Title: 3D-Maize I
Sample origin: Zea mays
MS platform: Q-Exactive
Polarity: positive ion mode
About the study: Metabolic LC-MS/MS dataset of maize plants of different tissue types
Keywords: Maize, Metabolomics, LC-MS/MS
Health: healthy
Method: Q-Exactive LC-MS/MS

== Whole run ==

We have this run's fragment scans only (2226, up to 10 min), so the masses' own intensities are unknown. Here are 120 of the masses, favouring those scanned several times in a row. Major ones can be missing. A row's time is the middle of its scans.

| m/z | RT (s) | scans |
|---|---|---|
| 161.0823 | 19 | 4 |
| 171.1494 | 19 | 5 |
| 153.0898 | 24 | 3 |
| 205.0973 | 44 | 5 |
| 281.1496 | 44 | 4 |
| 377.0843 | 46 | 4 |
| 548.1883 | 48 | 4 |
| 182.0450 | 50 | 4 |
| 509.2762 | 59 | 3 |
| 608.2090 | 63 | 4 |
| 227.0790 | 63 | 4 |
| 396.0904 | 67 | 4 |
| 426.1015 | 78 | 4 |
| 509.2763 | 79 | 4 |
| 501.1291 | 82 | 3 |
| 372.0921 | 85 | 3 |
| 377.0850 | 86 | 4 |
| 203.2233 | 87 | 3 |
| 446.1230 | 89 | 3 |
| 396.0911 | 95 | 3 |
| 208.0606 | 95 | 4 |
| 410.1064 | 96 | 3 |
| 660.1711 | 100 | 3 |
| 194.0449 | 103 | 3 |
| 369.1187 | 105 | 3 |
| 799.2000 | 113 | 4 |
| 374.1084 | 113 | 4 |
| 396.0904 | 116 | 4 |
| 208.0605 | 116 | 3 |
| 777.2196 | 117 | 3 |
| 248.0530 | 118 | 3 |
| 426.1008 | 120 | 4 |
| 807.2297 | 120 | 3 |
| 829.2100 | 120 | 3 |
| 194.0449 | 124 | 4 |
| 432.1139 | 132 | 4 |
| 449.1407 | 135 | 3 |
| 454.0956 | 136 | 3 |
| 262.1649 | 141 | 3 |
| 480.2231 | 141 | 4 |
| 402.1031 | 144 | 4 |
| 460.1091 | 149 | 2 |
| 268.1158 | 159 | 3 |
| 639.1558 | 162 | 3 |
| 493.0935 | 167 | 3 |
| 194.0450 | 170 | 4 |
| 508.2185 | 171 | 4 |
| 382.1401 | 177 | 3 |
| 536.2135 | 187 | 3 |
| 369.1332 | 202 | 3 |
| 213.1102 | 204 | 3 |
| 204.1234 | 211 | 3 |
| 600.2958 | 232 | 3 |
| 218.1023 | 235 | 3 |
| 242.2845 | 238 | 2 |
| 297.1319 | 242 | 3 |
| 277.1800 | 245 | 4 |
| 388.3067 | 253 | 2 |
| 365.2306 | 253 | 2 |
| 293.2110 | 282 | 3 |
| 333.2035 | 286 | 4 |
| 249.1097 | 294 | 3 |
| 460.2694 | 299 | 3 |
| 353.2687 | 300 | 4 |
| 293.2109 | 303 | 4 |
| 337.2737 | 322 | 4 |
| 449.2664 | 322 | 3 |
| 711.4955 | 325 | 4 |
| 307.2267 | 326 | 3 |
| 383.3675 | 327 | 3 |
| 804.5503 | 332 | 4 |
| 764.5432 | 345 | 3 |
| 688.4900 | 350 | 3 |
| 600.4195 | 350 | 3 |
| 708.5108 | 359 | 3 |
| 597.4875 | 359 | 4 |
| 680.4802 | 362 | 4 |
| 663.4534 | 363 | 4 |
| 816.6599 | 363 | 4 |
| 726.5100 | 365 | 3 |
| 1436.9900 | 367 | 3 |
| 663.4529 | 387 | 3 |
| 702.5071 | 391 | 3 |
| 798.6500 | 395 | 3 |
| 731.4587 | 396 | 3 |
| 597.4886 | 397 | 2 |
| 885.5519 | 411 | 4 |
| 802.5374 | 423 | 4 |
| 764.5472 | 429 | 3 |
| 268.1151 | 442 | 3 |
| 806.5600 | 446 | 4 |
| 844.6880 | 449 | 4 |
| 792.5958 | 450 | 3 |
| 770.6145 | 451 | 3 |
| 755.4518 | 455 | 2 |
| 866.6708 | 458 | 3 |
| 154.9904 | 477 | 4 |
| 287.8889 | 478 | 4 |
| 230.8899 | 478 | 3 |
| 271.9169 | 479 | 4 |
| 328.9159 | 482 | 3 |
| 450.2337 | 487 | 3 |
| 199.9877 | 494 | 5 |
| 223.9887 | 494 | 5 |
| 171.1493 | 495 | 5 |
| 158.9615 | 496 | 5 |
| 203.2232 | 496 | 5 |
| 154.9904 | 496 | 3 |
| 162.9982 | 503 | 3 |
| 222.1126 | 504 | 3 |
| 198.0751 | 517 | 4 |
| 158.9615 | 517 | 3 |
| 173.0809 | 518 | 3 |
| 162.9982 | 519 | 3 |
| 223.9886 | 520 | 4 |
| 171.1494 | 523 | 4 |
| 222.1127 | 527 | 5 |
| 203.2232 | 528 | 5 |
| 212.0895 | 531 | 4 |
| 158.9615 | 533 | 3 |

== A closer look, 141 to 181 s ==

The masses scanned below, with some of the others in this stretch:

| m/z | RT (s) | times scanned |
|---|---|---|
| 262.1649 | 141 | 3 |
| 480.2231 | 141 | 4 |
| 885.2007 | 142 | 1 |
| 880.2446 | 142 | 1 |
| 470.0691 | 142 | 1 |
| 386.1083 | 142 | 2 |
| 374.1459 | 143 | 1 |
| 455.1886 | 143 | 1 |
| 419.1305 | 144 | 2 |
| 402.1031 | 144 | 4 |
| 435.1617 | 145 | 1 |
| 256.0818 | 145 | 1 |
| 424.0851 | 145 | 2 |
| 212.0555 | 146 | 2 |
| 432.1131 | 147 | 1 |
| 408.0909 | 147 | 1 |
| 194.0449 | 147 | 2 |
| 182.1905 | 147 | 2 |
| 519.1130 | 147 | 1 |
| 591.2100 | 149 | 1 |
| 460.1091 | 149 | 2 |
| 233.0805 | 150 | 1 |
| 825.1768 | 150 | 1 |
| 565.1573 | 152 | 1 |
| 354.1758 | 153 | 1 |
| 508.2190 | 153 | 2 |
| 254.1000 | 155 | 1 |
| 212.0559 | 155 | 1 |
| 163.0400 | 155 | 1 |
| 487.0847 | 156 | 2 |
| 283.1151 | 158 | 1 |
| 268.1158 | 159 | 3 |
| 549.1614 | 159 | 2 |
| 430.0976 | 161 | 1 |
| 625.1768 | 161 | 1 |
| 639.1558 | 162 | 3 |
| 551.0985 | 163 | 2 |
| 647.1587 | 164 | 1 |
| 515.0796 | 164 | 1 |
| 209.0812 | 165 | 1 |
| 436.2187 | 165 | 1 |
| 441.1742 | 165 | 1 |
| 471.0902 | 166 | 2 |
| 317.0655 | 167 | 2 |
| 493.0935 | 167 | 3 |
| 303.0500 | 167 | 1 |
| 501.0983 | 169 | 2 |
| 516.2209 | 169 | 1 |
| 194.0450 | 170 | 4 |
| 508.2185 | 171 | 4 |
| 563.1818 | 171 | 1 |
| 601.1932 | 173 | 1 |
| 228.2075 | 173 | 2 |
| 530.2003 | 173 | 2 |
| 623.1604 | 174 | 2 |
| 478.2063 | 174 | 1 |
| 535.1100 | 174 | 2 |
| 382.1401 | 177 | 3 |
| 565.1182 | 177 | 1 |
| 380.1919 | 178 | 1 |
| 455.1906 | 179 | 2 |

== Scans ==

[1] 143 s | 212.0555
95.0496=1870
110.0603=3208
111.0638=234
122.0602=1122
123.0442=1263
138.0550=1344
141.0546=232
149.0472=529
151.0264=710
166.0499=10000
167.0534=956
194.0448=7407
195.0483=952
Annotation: [M+H]+ of C9H9NO5, probably DIMBOA, COc1ccc2c(c1)OC(O)C(=O)N2O.
Assigned peaks:
  95.0496 C6H7O+
  110.0603 C6H8NO+
  122.0602 C7H8NO+ loss of C2H2O4
  123.0442 C7H7O2+ loss of C2H3NO3
  138.0550 C7H8NO2+ loss of C2H2O3
  166.0499 C8H8NO3+ loss of CH2O2
  194.0448 C9H8NO4+ loss of H2O
Chance of each structure for C9H9NO5 [M+H]+:
  DIMBOA, COc1ccc2c(c1)OC(O)C(=O)N2O: 79%
  not listed: 21%

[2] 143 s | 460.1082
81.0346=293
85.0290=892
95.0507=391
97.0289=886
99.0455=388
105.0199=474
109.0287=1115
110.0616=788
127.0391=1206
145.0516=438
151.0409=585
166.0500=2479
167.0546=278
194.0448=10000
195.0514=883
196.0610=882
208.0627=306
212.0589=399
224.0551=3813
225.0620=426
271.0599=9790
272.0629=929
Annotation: C18H22NO13+; most likely C18H21NO13 as [M+H]+. No structure assigned. This scan alone may not settle the call.
Assigned peaks:
  85.0290 C4H5O2+
  97.0289 C5H5O2+
  109.0287 C6H5O2+
  127.0391 C6H7O3+
  166.0500 C8H8NO3+
  194.0448 C9H8NO4+
  195.0514 C6H11O7+
  196.0610 C9H10NO4+
  224.0551 C10H10NO5+
  225.0620 C7H13O8+
  271.0599 C15H11O5+
Chance of each structure for C18H21NO13 [M+H]+:
  COc1ccc2c(c1)OC(OC1OC(COC(=O)CC(=O)O)C(O)C(O)C1O)C(=O)N2O (in silico): 18%
  not listed: 82%

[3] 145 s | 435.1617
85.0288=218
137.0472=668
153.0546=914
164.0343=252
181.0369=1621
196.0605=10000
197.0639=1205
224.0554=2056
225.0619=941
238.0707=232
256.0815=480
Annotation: C17H27N2O11+; most likely C17H23NO11 as [M+NH4]+. No structure assigned.
Assigned peaks:
  153.0546 C8H9O3+
  181.0369 C8H7NO4+•
  196.0605 C9H10NO4+
  224.0554 C10H10NO5+
  225.0619 C7H13O8+
  256.0815 C11H14NO6+
Chance of each structure for C17H23NO11 [M+NH4]+:
  HDM2BOA-glucoside, COc1ccc2c(c1OC)OC(OC1OC(CO)C(O)C(O)C1O)C(=O)N2OC: 48%
  not listed: 52%

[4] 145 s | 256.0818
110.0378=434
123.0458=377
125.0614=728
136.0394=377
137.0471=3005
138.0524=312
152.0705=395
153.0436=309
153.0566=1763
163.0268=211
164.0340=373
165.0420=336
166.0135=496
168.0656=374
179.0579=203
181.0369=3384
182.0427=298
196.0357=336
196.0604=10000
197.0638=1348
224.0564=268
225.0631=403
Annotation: C11H14NO6+; most likely C11H13NO6 as [M+H]+. No structure assigned.
Assigned peaks:
  137.0471 C7H7NO2+•
  166.0135 C7H4NO4+ loss of C4H10O2
  181.0369 C8H7NO4+•
  196.0604 C9H10NO4+ loss of C2H4O2

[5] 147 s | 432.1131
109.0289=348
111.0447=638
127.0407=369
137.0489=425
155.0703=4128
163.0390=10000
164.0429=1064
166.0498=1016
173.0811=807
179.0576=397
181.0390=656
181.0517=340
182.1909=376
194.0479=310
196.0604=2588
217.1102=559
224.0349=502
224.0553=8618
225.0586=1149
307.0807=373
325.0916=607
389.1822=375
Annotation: C17H22NO12+; most likely C17H21NO12 as [M+H]+. No structure assigned.
Assigned peaks:
  111.0447 C6H7O2+
  155.0703 C8H11O3+
  163.0390 C9H7O3+
  166.0498 C8H8NO3+
  173.0811 C8H13O4+
  196.0604 C9H10NO4+
  224.0553 C10H10NO5+
  325.0916 C15H17O8+

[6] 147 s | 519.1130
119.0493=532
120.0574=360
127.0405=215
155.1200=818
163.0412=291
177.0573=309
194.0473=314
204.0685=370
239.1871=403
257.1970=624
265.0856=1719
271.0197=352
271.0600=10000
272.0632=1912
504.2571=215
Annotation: Tentatively O=C(O)CC(=O)OCC1OC(Oc2cc(O)c3c(=O)cc(-c4ccc(O)cc4)oc3c2)C(O)C(O)C1O or a related isomer (C24H22O13, [M+H]+).
Assigned peaks:
  119.0493 C8H7O+
  271.0600 C15H11O5+

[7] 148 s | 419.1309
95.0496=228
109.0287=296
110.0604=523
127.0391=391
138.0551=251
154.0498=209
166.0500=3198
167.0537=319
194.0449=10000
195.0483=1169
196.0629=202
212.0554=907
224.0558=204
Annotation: Ion formula probably C16H23N2O11+.
Assigned peaks:
  110.0604 C6H8NO+
  166.0500 C8H8NO3+
  194.0449 C9H8NO4+
  212.0554 C9H10NO5+

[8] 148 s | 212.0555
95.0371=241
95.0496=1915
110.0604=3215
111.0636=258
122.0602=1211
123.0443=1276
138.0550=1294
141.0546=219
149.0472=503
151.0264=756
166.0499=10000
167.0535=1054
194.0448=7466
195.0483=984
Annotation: [M+H]+ of C9H9NO5, probably DIMBOA, COc1ccc2c(c1)OC(O)C(=O)N2O.
Assigned peaks:
  95.0496 C6H7O+
  110.0604 C6H8NO+
  122.0602 C7H8NO+ loss of C2H2O4
  123.0443 C7H7O2+ loss of C2H3NO3
  138.0550 C7H8NO2+ loss of C2H2O3
  166.0499 C8H8NO3+ loss of CH2O2
  194.0448 C9H8NO4+ loss of H2O
Chance of each structure for C9H9NO5 [M+H]+:
  DIMBOA, COc1ccc2c(c1)OC(O)C(=O)N2O: 80%
  not listed: 20%

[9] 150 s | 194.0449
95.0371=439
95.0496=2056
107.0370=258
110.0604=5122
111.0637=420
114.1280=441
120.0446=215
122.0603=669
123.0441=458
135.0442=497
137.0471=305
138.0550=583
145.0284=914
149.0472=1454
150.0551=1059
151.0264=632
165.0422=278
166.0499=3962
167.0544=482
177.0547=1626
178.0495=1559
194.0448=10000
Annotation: Composition C9H8NO4+; not identified further.
Assigned peaks:
  95.0496 C6H7O+ loss of C3HNO3
  110.0604 C6H8NO+ loss of C3O3
  120.0446 C7H6NO+ loss of C2H2O3
  122.0603 C7H8NO+ loss of C2O3
  123.0441 C7H7O2+ loss of C2HNO2
  135.0442 C8H7O2+ loss of CHNO2
  138.0550 C7H8NO2+ loss of C2O2
  149.0472 C8H7NO2+•
  150.0551 C8H8NO2+ loss of CO2
  151.0264 C7H5NO3+•
  166.0499 C8H8NO3+ loss of CO
  194.0448 C9H8NO4+ precursor

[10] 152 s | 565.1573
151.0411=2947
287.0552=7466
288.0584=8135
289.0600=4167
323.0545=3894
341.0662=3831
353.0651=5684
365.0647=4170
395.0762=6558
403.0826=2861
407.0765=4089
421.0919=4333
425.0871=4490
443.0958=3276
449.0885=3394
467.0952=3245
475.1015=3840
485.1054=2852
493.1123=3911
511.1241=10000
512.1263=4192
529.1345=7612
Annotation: Composition C26H29O14+; not identified further. This scan alone may not settle the call.

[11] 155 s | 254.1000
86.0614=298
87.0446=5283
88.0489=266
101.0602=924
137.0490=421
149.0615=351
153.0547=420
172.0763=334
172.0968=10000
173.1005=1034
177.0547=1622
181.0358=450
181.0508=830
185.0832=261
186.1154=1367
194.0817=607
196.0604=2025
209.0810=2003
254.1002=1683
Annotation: Ion formula probably C10H17NNaO5+.
Assigned peaks:
  87.0446 C4H7O2+
  101.0602 C5H9O2+
  153.0547 C8H9O3+
  172.0968 C8H14NO3+ loss of C2H3NaO2
  177.0547 C10H9O3+
  181.0508 C9H9O4+
  194.0817 C10H12NO3+
  254.1002 C10H17NNaO5+ precursor
Chance of each structure for C10H17NO5 [M+Na]+:
  2-[acetyl(2-acetyloxyethyl)amino]ethyl acetate, CC(=O)OCCN(CCOC(C)=O)C(C)=O: 34%
  not listed: 66%

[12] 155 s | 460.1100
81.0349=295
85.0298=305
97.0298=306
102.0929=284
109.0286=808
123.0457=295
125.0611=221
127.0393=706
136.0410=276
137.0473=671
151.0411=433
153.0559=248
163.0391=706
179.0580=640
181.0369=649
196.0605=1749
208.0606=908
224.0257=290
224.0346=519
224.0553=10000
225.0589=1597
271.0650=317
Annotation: Fragments with one fitting formula: 127.0393 C6H7O3+, 109.0286 C6H5O2+.

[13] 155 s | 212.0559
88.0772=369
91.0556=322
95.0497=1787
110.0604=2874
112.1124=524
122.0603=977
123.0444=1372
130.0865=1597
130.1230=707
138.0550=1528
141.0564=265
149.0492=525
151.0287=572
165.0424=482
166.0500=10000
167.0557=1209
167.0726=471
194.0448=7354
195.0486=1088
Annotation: [M+H]+ of C9H9NO5, probably DIMBOA, COc1ccc2c(c1)OC(O)C(=O)N2O. Likely class: Benzoxazines.
Assigned peaks:
  95.0497 C6H7O+
  110.0604 C6H8NO+
  122.0603 C7H8NO+ loss of C2H2O4
  123.0444 C7H7O2+ loss of C2H3NO3
  138.0550 C7H8NO2+ loss of C2H2O3
  166.0500 C8H8NO3+ loss of CH2O2
  194.0448 C9H8NO4+ loss of H2O
Chance of each structure for C9H9NO5 [M+H]+:
  DIMBOA, COc1ccc2c(c1)OC(O)C(=O)N2O: 78%
  not listed: 22%

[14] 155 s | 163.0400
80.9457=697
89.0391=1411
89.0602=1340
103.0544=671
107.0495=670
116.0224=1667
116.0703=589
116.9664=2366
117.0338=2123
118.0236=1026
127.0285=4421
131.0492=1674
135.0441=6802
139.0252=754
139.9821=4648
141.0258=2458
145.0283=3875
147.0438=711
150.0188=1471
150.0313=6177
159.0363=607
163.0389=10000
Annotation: Mass differences fit CH2O2 to 117.0338, C2H2O3 to 89.0391. Fragments with one fitting formula: 116.0703 C5H10NO2+, 107.0495 C7H7O+, 103.0544 C8H7+, 89.0602 C4H9O2+, 89.0391 C7H5+. Possible markers: 89.0602 (polyethylene glycol unit).

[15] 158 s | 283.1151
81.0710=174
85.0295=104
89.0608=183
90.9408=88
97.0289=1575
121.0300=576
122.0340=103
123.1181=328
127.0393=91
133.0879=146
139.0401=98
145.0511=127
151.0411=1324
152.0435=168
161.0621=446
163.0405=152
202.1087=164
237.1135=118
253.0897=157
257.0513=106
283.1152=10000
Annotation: Ion formula probably C12H20NaO6+.

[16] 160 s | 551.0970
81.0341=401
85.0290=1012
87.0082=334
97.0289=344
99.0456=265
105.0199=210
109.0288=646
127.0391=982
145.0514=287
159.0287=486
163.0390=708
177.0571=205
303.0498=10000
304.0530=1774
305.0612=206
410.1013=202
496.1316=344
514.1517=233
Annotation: Fragments with one fitting formula: 127.0391 C6H7O3+, 109.0288 C6H5O2+, 85.0290 C4H5O2+. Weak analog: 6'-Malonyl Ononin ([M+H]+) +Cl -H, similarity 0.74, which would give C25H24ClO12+.

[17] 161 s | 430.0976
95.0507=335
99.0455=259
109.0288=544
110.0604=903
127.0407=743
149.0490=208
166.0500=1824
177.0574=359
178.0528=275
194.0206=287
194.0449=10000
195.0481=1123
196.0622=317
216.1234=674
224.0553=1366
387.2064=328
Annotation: Fragments with one fitting formula: 110.0604 C6H8NO+, 109.0288 C6H5O2+.

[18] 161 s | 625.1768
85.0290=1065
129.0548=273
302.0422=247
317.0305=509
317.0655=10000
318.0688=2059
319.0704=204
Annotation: [M+H]+ of isorhamnetin-3-O-rutinoside (C28H32O16); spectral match. C1(OCC2OC(Oc3c(-c4ccc(O)c(OC)c4)oc4cc(O)cc(O)c4c3=O)C(O)C(O)C2O)OC(C)C(O)C(O)C1O Could also be Isorhamnetin 3-O-neohesperidoside (COc1cc(-c2oc3cc(O)cc(O)c3c(=O)c2OC2OC(CO)C(O)C(O)C2OC2OC(C)C(O)C(O)C2O)ccc1O).
Assigned peaks:
  85.0290 C4H5O2+
  129.0548 C6H9O3+
  317.0655 C16H13O7+

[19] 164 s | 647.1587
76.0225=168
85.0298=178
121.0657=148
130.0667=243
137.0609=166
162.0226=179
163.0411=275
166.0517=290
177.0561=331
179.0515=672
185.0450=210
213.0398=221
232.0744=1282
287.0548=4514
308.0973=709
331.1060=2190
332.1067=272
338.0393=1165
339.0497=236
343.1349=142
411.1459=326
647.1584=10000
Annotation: Elutes with scan 18, and the two masses fit one molecule, C28H32O16, as [M+H]+ there and [M+Na]+ here. The ion is then C28H32NaO16+.
Assigned peaks:
  177.0561 C10H9O3+
  185.0450 C8H9O5+
  213.0398 C9H9O6+
  232.0744 C13H12O4+•
  287.0548 C15H11O6+
  411.1459 C23H23O7+
  647.1584 C28H32NaO16+ precursor

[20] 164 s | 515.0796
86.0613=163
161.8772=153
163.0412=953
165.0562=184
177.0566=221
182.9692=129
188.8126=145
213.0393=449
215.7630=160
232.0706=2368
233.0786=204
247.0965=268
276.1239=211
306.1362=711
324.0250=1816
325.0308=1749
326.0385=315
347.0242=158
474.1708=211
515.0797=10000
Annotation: C22H20NaO13+; most likely C22H20O13 as [M+Na]+. No structure assigned. Another ion of the same compound would help confirm this.
Assigned peaks:
  213.0393 C9H9O6+
  232.0706 C11H13NaO4+•
  233.0786 C11H14NaO4+
  247.0965 C14H15O4+
  324.0250 C15H9NaO7+•
  515.0797 C22H20NaO13+ precursor

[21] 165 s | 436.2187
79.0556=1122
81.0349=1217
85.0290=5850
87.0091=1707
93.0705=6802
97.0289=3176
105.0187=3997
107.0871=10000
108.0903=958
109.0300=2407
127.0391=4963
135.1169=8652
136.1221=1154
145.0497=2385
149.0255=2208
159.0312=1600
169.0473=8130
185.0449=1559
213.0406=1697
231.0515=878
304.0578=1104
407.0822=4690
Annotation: Composition C19H34NO10+; not identified further.
Assigned peaks:
  85.0290 C4H5O2+
  93.0705 C7H9+
  97.0289 C5H5O2+
  105.0187 C3H5O4+
  127.0391 C6H7O3+
  135.1169 C10H15+
  145.0497 C6H9O4+
  159.0312 C9H5NO2+•
  185.0449 C8H9O5+
  213.0406 C9H9O6+
  231.0515 C9H11O7+

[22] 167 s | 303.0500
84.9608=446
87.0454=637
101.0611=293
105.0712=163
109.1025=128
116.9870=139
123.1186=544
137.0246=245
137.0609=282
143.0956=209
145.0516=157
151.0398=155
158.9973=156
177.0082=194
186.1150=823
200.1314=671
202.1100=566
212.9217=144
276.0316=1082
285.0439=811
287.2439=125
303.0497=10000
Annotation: Composition C15H11O7+; not identified further. This scan alone may not settle the call.

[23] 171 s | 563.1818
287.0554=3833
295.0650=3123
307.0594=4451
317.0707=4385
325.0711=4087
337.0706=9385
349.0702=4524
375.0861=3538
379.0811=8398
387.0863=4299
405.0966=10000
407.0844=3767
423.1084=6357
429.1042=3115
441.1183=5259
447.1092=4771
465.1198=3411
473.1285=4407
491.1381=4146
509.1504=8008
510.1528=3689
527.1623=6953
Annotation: Mass differences fit 2 H2O to 527.1623, 3 H2O to 509.1504.

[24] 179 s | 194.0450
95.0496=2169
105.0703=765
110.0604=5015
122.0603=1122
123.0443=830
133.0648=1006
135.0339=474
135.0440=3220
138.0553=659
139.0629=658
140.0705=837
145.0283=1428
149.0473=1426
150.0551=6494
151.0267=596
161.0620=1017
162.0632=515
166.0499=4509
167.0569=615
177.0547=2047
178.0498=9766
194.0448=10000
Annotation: Composition C9H8NO4+; not identified further.
Assigned peaks:
  95.0496 C6H7O+ loss of C3HNO3
  110.0604 C6H8NO+ loss of C3O3
  122.0603 C7H8NO+ loss of C2O3
  123.0443 C7H7O2+ loss of C2HNO2
  135.0440 C8H7O2+ loss of CHNO2
  138.0553 C7H8NO2+ loss of C2O2
  149.0473 C8H7NO2+•
  150.0551 C8H8NO2+ loss of CO2
  166.0499 C8H8NO3+ loss of CO
  194.0448 C9H8NO4+ precursor

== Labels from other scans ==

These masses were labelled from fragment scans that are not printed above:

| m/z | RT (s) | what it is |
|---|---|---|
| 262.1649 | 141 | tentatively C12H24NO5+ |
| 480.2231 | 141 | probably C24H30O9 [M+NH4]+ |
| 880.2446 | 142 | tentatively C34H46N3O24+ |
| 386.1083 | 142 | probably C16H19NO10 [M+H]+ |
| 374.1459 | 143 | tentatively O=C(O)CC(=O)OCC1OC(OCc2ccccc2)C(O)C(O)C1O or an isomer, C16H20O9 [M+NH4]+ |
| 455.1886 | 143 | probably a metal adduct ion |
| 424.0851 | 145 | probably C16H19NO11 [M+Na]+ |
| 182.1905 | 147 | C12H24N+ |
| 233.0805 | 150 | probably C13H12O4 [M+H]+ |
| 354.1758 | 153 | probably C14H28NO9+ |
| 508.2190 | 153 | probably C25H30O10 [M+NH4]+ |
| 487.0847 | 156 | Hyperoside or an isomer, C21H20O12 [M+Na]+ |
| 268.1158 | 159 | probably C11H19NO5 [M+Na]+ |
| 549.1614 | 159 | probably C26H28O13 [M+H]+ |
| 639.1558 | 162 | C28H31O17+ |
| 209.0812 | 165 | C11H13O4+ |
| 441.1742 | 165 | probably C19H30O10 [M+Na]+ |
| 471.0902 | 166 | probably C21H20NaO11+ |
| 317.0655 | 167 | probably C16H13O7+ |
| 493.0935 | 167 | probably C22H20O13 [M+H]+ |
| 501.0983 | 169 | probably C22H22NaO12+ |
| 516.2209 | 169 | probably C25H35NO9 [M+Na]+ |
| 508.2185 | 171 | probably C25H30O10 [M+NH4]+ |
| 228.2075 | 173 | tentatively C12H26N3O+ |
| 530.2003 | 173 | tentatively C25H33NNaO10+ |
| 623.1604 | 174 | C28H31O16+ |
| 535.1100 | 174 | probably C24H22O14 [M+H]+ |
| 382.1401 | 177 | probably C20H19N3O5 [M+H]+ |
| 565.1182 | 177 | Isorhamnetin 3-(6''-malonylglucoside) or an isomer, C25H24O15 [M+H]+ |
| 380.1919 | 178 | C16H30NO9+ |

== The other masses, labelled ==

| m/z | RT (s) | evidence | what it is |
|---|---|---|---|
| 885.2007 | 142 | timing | probably [2M+Na]+ of the molecule that gives 432.1131 (C17H21NO12) |
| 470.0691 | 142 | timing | probably [M+K]+ of the molecule that gives 432.1131 (C17H21NO12) |
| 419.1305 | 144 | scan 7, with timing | probably [M+NH4]+ of the molecule that gives 424.0851 (C16H19NO11) |
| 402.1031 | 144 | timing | probably [M+H]+ of the molecule that gives 424.0851 (C16H19NO11) |
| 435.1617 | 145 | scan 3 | probably C17H23NO11 [M+NH4]+ |
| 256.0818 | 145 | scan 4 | probably C11H13NO6 [M+H]+ |
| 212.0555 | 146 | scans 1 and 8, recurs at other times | likely DIMBOA, C9H9NO5 [M+H]+ (perhaps background, or a peak's tail) |
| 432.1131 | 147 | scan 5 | probably C17H21NO12 [M+H]+ |
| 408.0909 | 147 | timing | probably [M+Na]+ of the molecule that gives 386.1083 (C16H19NO10) |
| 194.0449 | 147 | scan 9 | C9H8NO4+ |
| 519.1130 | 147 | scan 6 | tentatively O=C(O)CC(=O)OCC1OC(Oc2cc(O)c3c(=O)cc(-c4ccc(O)cc4)oc3c2)C(O)C(O)C1O or an isomer, C24H22O13 [M+H]+ |
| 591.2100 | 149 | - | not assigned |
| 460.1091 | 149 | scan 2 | probably C18H21NO13 [M+H]+ |
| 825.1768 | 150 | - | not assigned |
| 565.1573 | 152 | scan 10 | probably C26H29O14+ |
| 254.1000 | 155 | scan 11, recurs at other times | tentatively C10H17NNaO5+ (perhaps background, or a peak's tail) |
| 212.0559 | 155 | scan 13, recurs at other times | likely DIMBOA, C9H9NO5 [M+H]+ (perhaps background, or a peak's tail) |
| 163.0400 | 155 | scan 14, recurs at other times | not assigned (perhaps background, or a peak's tail) |
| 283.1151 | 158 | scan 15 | tentatively C12H20NaO6+ |
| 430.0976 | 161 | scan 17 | not assigned |
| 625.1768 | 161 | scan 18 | putatively isorhamnetin-3-O-rutinoside or an isomer, C28H32O16 [M+H]+ |
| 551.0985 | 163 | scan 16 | not assigned |
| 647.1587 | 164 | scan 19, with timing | probably [M+Na]+ of the molecule that gives 625.1768 (putatively isorhamnetin-3-O-rutinoside or an isomer) |
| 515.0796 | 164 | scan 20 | probably C22H20O13 [M+Na]+ |
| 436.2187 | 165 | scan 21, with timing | probably [M+NH4]+ of the molecule that gives 441.1742 (C19H30O10) |
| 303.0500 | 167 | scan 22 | probably C15H11O7+ |
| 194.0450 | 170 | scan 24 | C9H8NO4+ |
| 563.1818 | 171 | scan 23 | not assigned |
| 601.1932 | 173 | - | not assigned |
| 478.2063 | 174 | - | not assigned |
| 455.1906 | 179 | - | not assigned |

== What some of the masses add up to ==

- At 142 s, 2 masses probably come from one molecule, C16H19NO10: 386.1083 [M+H]+ and 408.0909 [M+Na]+.
- At 145 s, 3 masses probably come from one molecule, C16H19NO11: 424.0851 [M+Na]+, 402.1031 [M+H]+ and 419.1305 [M+NH4]+.
- At 147 s, 3 masses probably come from one molecule, C17H21NO12: 432.1131 [M+H]+, 470.0691 [M+K]+ and 885.2007 [2M+Na]+.
- At 161 s, 2 masses probably come from one molecule, putatively isorhamnetin-3-O-rutinoside or an isomer (C28H32O16): 625.1768 [M+H]+ and 647.1587 [M+Na]+.
- At 165 s, 2 masses probably come from one molecule, C19H30O10: 441.1742 [M+Na]+ and 436.2187 [M+NH4]+.